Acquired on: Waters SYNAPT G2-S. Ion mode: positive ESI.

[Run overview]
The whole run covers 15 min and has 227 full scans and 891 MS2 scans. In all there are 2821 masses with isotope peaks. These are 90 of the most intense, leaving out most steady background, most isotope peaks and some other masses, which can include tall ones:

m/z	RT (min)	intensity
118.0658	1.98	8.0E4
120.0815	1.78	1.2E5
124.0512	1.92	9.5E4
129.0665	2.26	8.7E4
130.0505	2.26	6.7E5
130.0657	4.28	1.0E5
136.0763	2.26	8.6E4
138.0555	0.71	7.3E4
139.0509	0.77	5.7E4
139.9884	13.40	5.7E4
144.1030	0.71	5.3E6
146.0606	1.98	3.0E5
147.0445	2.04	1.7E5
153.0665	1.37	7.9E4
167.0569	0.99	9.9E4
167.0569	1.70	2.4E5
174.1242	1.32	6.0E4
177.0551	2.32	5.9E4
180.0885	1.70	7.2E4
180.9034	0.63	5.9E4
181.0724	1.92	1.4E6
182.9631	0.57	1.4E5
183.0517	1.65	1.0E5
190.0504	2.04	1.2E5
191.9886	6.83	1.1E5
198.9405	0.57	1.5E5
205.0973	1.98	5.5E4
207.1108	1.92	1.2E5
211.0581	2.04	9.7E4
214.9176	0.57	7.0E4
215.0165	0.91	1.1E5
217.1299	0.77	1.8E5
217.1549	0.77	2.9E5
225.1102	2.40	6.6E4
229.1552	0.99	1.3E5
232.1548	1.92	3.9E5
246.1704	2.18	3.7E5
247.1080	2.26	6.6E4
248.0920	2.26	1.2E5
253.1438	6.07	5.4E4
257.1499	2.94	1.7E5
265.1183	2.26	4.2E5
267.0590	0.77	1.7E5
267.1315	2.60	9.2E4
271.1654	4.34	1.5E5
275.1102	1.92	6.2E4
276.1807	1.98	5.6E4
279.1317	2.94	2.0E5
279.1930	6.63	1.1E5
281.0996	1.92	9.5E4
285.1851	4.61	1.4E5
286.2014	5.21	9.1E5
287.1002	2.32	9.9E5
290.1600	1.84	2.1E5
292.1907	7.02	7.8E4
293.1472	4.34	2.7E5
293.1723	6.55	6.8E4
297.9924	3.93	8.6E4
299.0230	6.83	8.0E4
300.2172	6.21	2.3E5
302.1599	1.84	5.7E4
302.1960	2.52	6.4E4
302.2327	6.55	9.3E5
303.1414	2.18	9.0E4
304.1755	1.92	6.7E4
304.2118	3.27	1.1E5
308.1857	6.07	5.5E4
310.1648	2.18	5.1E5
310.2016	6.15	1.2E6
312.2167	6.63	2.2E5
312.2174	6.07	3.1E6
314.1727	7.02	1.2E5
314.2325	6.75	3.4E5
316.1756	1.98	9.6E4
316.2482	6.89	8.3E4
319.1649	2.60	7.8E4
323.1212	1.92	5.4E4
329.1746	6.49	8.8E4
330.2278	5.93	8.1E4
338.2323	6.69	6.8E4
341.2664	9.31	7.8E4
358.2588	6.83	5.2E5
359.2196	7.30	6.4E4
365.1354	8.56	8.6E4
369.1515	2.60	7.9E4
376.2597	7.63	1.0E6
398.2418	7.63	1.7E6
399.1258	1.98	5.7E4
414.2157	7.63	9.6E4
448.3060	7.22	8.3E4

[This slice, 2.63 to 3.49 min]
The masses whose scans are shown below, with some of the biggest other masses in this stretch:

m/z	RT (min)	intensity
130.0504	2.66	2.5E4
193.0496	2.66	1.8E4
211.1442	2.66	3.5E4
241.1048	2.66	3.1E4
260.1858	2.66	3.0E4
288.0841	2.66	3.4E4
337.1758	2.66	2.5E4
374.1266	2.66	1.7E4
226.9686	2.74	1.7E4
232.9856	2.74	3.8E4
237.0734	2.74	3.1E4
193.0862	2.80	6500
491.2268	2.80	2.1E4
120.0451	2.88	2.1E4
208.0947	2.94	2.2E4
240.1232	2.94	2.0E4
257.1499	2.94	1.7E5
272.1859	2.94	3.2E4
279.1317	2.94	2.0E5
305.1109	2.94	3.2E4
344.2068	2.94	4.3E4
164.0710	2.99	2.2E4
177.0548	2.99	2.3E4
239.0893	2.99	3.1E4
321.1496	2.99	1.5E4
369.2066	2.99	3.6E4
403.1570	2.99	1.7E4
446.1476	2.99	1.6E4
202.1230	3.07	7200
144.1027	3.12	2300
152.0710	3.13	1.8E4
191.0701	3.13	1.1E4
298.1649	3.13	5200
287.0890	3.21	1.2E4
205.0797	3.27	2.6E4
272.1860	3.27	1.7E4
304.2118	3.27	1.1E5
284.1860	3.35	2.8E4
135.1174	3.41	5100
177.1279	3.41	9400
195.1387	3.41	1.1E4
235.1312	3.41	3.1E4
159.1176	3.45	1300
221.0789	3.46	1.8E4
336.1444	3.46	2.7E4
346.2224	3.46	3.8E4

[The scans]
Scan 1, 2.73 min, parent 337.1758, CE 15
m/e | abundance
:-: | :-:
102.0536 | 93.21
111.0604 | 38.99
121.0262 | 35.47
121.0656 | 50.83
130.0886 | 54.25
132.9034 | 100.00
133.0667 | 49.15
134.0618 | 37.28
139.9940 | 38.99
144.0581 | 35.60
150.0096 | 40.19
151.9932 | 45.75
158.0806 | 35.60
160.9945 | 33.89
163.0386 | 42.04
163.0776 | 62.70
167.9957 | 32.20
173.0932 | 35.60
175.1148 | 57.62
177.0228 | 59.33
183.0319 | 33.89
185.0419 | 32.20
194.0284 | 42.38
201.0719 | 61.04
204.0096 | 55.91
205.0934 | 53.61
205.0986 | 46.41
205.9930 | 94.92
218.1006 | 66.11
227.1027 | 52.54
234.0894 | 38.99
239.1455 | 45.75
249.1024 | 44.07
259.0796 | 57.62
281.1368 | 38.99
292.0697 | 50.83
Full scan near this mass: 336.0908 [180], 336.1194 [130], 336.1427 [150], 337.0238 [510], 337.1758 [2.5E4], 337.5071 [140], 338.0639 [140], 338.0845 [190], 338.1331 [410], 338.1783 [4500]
Tentative composition C17H25N2O5+. This ion alone may not settle the call. Some main peaks are unassigned, so the spectrum may be mixed.

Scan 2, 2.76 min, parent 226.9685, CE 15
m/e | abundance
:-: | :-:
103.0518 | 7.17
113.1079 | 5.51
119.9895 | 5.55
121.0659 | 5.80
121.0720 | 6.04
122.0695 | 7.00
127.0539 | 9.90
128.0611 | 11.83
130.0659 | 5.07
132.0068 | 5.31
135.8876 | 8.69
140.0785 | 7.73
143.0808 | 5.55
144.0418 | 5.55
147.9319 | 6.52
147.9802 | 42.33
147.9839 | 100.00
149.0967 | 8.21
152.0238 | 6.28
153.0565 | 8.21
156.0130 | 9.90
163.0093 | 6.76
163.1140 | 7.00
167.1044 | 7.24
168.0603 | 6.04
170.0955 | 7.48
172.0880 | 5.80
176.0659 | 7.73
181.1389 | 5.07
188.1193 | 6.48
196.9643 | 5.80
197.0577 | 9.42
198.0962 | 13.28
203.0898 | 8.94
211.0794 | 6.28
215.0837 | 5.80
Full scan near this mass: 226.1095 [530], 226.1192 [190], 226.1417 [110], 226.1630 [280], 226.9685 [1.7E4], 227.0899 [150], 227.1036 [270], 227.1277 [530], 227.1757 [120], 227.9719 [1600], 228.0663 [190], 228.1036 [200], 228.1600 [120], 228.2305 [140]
No formula scored well. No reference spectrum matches.

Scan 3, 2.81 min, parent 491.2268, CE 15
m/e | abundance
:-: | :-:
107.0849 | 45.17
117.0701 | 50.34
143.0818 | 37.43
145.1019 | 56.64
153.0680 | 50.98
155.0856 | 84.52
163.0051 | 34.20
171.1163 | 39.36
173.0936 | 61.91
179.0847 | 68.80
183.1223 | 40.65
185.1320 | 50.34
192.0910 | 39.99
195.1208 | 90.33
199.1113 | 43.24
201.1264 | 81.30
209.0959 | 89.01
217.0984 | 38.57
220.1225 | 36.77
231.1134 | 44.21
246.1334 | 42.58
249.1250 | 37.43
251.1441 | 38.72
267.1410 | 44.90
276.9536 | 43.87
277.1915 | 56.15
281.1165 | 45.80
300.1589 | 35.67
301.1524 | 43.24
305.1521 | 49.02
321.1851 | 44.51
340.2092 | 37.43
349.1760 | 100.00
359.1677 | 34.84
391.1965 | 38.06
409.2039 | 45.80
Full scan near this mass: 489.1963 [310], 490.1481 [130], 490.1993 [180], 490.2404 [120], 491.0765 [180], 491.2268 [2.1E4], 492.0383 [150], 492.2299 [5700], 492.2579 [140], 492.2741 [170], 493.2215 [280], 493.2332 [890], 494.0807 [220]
Tentative composition C26H35O9+.

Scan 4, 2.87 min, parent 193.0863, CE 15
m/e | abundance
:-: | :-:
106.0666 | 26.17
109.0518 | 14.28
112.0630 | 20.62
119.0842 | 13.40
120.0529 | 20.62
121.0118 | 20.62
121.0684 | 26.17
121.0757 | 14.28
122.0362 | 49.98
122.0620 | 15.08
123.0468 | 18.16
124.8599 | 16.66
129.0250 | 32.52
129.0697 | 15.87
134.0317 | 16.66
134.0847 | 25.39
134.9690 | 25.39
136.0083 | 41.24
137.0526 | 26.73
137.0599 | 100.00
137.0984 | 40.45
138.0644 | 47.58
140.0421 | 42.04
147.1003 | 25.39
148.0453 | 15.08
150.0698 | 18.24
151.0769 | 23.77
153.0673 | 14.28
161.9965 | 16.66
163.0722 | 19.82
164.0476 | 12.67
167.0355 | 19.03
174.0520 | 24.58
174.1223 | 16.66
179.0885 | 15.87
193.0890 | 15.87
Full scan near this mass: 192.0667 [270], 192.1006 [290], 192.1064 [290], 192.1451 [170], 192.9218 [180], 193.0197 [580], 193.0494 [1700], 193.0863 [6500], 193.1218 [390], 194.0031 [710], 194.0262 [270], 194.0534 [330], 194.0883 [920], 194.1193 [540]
Tentative composition C11H13O3+. Some main peaks are unassigned, so the spectrum may be mixed.

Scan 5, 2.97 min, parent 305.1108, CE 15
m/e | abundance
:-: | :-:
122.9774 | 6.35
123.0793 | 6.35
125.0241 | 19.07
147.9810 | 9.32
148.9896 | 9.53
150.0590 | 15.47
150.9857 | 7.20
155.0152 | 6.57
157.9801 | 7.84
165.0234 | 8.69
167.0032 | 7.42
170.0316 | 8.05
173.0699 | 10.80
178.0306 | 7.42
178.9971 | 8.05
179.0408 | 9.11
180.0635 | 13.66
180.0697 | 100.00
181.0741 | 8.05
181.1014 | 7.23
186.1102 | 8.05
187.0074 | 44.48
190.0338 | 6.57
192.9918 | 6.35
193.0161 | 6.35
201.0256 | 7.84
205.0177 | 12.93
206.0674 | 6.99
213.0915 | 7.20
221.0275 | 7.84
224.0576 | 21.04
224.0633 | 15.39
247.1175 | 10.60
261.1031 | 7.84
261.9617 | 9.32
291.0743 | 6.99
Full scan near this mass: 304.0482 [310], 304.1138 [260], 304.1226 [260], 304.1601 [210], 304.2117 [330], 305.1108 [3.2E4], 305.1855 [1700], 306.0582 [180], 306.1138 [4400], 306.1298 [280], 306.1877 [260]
Mass differences fit C5H8O4 to 173.0699. No formula scored well. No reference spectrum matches.

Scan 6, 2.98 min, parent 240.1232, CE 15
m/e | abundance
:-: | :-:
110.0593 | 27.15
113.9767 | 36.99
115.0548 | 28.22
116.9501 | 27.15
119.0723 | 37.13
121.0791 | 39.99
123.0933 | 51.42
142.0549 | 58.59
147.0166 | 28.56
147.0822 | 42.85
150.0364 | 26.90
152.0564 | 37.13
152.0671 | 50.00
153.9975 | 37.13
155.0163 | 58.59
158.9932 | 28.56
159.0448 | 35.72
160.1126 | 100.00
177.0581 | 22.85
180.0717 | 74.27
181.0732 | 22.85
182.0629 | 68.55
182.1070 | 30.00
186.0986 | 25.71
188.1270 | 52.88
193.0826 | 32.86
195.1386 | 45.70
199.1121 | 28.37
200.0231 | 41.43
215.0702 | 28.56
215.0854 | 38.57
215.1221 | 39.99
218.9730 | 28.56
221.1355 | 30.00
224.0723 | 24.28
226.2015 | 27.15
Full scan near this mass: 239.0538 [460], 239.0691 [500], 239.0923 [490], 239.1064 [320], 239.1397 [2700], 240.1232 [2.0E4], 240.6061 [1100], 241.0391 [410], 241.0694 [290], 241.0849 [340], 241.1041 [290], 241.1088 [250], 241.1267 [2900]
Tentative composition C12H18NO4+. This ion alone may not settle the call. Some main peaks are unassigned, so the spectrum may be mixed.

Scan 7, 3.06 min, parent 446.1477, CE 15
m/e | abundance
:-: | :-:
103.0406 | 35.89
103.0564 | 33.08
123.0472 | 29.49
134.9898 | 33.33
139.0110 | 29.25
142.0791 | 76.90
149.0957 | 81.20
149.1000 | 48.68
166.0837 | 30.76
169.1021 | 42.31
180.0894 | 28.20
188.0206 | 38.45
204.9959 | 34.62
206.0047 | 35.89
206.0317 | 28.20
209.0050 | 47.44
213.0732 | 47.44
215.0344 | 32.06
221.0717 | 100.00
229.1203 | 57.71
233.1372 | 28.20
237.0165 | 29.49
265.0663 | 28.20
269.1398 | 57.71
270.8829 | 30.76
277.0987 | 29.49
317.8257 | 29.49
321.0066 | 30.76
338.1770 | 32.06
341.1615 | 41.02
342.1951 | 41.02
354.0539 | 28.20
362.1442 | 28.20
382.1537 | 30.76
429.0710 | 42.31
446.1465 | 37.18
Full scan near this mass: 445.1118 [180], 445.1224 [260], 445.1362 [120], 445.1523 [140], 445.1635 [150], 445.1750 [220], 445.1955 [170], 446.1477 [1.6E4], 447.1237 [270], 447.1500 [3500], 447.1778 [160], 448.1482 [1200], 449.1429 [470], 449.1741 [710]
Low-mass fragments fit 169.1021 C13H13+. No formula scored well. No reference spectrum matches.

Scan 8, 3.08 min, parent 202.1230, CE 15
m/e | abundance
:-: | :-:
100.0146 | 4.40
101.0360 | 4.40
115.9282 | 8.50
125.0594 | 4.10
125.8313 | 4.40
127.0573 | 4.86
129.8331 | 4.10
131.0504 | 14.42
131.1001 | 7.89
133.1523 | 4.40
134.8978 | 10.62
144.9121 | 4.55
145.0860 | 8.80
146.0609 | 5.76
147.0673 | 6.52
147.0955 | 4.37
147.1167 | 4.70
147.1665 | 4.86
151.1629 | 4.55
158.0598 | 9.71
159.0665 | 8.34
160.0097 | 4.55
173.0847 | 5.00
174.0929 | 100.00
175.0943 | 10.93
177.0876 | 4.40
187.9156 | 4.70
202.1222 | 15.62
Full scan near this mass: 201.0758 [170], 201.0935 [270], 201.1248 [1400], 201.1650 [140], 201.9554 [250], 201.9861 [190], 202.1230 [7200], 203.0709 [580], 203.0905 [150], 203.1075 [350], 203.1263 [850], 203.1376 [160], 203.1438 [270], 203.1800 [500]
Tentative composition C13H16NO+. Confidence 0.60.
Peaks:
  202.1222 precursor
  174.0929 C11H12NO+
  158.0598 C10H8NO+
  147.1167 C11H15+
  146.0609 C9H8NO+
  131.0504 C9H7O+

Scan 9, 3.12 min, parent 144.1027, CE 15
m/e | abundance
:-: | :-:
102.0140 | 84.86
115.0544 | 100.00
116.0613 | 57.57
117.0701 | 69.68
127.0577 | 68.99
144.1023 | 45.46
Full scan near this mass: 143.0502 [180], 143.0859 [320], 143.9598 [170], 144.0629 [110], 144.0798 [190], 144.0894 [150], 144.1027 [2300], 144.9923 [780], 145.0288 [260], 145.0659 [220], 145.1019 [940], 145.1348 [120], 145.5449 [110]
Tentative composition C7H14NO2+. Some main peaks are unassigned, so the spectrum may be mixed. The spectrum may be mixed.

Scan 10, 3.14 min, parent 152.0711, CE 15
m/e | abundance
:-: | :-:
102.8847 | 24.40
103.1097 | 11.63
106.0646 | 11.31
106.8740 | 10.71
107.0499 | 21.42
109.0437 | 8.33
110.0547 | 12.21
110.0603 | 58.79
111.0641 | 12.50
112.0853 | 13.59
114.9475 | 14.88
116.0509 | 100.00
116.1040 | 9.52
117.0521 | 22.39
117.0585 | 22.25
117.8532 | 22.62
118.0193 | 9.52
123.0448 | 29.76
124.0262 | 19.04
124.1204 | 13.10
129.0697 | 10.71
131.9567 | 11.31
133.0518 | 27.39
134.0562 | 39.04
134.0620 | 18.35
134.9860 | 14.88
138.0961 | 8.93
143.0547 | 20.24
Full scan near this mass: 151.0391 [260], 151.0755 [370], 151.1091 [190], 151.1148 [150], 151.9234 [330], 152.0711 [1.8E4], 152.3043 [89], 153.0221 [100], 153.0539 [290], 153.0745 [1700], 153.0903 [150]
Composition C8H10NO2+; not identified further.

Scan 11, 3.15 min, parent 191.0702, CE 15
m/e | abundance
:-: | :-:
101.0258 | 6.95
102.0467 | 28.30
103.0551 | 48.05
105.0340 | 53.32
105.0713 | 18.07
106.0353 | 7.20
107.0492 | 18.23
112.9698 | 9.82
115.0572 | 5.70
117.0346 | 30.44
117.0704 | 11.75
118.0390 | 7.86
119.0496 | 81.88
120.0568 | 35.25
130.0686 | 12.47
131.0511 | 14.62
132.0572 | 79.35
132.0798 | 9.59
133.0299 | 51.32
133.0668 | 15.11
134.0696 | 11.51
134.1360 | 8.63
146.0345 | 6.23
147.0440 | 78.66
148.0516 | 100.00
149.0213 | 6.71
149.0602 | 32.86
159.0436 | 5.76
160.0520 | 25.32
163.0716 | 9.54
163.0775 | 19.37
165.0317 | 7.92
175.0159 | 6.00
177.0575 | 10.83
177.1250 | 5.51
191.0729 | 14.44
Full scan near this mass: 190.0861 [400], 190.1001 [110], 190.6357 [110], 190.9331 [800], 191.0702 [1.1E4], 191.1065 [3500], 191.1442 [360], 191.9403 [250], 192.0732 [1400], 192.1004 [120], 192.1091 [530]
Composition C11H11O3+; not identified further. Confidence 1.00.
Peaks:
  159.0436 C10H7O2+
  149.0602 C9H9O2+
  147.0440 C9H7O2+
  133.0299 C8H5O2+
  119.0496 C8H7O+
  117.0704 C9H9+
  117.0346 C8H5O+
  107.0492 C7H7O+
  105.0713 C8H9+
  105.0340 C7H5O+
  103.0551 C8H7+

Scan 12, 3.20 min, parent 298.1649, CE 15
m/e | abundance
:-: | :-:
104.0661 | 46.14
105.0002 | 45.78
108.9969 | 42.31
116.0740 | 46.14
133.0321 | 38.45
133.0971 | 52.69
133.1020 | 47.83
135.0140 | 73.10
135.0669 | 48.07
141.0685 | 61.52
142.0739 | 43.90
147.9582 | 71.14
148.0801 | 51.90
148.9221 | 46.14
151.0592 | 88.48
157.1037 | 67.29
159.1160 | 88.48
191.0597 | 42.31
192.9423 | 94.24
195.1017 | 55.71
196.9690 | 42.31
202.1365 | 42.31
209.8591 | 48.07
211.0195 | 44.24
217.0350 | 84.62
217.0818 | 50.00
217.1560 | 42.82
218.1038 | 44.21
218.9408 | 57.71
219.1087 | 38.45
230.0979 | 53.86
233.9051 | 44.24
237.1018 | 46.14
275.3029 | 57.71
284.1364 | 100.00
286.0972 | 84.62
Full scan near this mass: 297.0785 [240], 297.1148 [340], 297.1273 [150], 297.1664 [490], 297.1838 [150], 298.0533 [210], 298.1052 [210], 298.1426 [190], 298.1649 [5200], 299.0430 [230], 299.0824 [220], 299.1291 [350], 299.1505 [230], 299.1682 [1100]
Tentative composition C15H24NO5+. A better scan would help confirm this. Some main peaks are unassigned, so the spectrum may be mixed.

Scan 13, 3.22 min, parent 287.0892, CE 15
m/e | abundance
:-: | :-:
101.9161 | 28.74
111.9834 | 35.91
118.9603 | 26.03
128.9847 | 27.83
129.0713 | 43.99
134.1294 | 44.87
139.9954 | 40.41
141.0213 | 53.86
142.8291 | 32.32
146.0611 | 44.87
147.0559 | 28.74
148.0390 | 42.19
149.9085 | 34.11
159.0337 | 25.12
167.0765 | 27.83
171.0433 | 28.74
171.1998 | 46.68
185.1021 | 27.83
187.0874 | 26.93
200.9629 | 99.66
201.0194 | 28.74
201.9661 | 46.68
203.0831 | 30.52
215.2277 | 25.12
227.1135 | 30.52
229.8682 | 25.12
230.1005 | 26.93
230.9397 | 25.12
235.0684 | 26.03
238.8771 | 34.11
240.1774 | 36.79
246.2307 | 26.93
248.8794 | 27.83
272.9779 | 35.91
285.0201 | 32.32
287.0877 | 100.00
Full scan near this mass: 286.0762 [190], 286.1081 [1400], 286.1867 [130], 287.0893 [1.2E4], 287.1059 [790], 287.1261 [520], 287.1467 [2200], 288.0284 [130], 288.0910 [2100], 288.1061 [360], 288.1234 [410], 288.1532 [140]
Tentative composition C14H16NaO5+. This ion alone may not settle the call. Some main peaks are unassigned, so the spectrum may be mixed.

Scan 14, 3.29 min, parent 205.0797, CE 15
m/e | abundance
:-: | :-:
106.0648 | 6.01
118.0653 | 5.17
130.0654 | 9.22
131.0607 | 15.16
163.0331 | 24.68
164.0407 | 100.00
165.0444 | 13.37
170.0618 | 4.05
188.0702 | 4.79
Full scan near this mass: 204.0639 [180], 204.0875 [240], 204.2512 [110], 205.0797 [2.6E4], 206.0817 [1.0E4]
Mass differences fit C3H6 to 163.0331. Low-mass fragments fit 130.0654 C9H8N+, 118.0653 C8H8N+. No formula scored well. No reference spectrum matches.

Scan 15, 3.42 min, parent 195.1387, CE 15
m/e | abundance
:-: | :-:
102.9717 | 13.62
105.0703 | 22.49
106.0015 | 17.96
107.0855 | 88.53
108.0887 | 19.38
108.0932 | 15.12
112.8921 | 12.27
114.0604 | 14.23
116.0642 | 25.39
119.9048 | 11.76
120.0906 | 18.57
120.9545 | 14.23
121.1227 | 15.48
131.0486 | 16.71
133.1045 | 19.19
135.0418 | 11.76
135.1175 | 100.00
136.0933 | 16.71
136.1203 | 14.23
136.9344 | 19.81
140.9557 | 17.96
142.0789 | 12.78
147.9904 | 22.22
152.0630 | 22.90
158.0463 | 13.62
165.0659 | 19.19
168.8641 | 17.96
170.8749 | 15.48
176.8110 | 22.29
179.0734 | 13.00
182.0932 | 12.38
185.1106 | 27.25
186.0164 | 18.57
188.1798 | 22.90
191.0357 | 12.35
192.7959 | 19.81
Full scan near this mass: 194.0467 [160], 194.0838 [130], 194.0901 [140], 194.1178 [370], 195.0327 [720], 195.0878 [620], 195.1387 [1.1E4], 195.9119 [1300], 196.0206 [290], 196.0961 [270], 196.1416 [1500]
Tentative composition C12H19O2+. Some main peaks are unassigned, so the spectrum may be mixed.

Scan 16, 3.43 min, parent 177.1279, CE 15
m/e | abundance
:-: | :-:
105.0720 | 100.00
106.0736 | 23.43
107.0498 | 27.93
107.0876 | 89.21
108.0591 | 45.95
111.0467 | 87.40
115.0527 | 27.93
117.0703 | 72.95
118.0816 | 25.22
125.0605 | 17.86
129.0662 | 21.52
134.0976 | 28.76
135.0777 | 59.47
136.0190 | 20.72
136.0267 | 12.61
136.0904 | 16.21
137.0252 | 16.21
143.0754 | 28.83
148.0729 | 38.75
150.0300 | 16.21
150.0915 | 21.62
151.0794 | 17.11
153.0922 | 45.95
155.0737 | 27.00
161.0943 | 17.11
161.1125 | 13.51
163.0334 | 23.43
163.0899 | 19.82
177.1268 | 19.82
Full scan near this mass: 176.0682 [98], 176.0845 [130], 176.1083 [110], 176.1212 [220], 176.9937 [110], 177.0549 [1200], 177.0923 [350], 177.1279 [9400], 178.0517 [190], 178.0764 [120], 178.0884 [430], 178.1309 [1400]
Tentative composition C12H17O+. A better scan would help confirm this. Some main peaks are unassigned, so the spectrum may be mixed.

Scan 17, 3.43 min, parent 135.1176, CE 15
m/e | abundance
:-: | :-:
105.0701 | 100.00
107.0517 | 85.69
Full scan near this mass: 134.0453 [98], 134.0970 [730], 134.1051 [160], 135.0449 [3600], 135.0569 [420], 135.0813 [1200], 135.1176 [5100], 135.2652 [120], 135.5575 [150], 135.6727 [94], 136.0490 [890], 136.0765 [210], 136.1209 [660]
Elutes with scan 15, which has this ion among its fragments, so it may be a piece broken off in the ion source. From this scan alone: Tentative composition C10H15+. Possibly formed in the source. Confidence 0.85. The spectrum may be mixed.
Peaks:
  105.0701 C8H9+

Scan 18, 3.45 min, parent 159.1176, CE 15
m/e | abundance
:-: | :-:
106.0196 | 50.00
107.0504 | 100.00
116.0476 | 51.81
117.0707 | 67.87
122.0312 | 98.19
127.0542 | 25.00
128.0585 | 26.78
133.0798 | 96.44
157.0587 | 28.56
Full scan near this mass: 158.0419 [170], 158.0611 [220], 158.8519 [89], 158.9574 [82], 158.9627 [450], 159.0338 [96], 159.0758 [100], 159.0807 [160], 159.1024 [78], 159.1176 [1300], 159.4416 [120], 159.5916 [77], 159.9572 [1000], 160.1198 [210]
Composition C12H15+; not identified further. A better scan would help confirm this. Some main peaks are unassigned, so the spectrum may be mixed. The spectrum may be mixed.

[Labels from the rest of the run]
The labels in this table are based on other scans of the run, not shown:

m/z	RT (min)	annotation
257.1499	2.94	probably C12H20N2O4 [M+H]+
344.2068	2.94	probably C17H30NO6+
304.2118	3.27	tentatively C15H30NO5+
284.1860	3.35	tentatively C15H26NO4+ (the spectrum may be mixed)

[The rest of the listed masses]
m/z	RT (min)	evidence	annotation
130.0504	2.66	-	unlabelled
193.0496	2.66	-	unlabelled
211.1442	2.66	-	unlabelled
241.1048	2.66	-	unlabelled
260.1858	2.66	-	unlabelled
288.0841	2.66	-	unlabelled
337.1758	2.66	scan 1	tentatively C17H25N2O5+ (the spectrum may be mixed)
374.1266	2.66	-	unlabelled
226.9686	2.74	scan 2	unlabelled
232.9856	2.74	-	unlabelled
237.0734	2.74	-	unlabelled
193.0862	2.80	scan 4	tentatively C11H13O3+ (the spectrum may be mixed)
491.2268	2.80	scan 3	tentatively C26H35O9+
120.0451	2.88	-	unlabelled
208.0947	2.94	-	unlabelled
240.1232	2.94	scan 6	tentatively C12H18NO4+ (the spectrum may be mixed)
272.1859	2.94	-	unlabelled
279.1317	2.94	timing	probably [M+Na]+ of the molecule that gives 257.1499 (C12H20N2O4)
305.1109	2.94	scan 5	unlabelled
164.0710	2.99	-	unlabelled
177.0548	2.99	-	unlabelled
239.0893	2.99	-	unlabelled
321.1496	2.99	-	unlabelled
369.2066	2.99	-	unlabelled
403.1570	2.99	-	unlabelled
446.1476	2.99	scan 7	unlabelled
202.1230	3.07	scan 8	tentatively C13H16NO+
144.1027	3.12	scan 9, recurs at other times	tentatively C7H14NO2+ (the spectrum may be mixed) (perhaps background, or a peak's tail)
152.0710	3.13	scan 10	probably C8H10NO2+
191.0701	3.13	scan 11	C11H11O3+
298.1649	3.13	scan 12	tentatively C15H24NO5+ (the spectrum may be mixed)
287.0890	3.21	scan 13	tentatively C14H16NaO5+ (the spectrum may be mixed)
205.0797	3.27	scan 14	unlabelled
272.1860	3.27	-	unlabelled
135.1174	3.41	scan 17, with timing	C10H15+, probably an in-source fragment of the molecule that gives 195.1387 (tentatively C12H19O2+)
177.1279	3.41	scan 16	tentatively C12H17O+ (the spectrum may be mixed)
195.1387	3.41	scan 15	tentatively C12H19O2+ (the spectrum may be mixed)
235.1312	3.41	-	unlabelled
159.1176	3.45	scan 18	probably C12H15+ (the spectrum may be mixed)
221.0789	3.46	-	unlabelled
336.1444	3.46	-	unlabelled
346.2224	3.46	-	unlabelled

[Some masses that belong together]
- At 2.94 min, 2 masses probably come from one molecule, C12H20N2O4: 257.1499 [M+H]+ and 279.1317 [M+Na]+.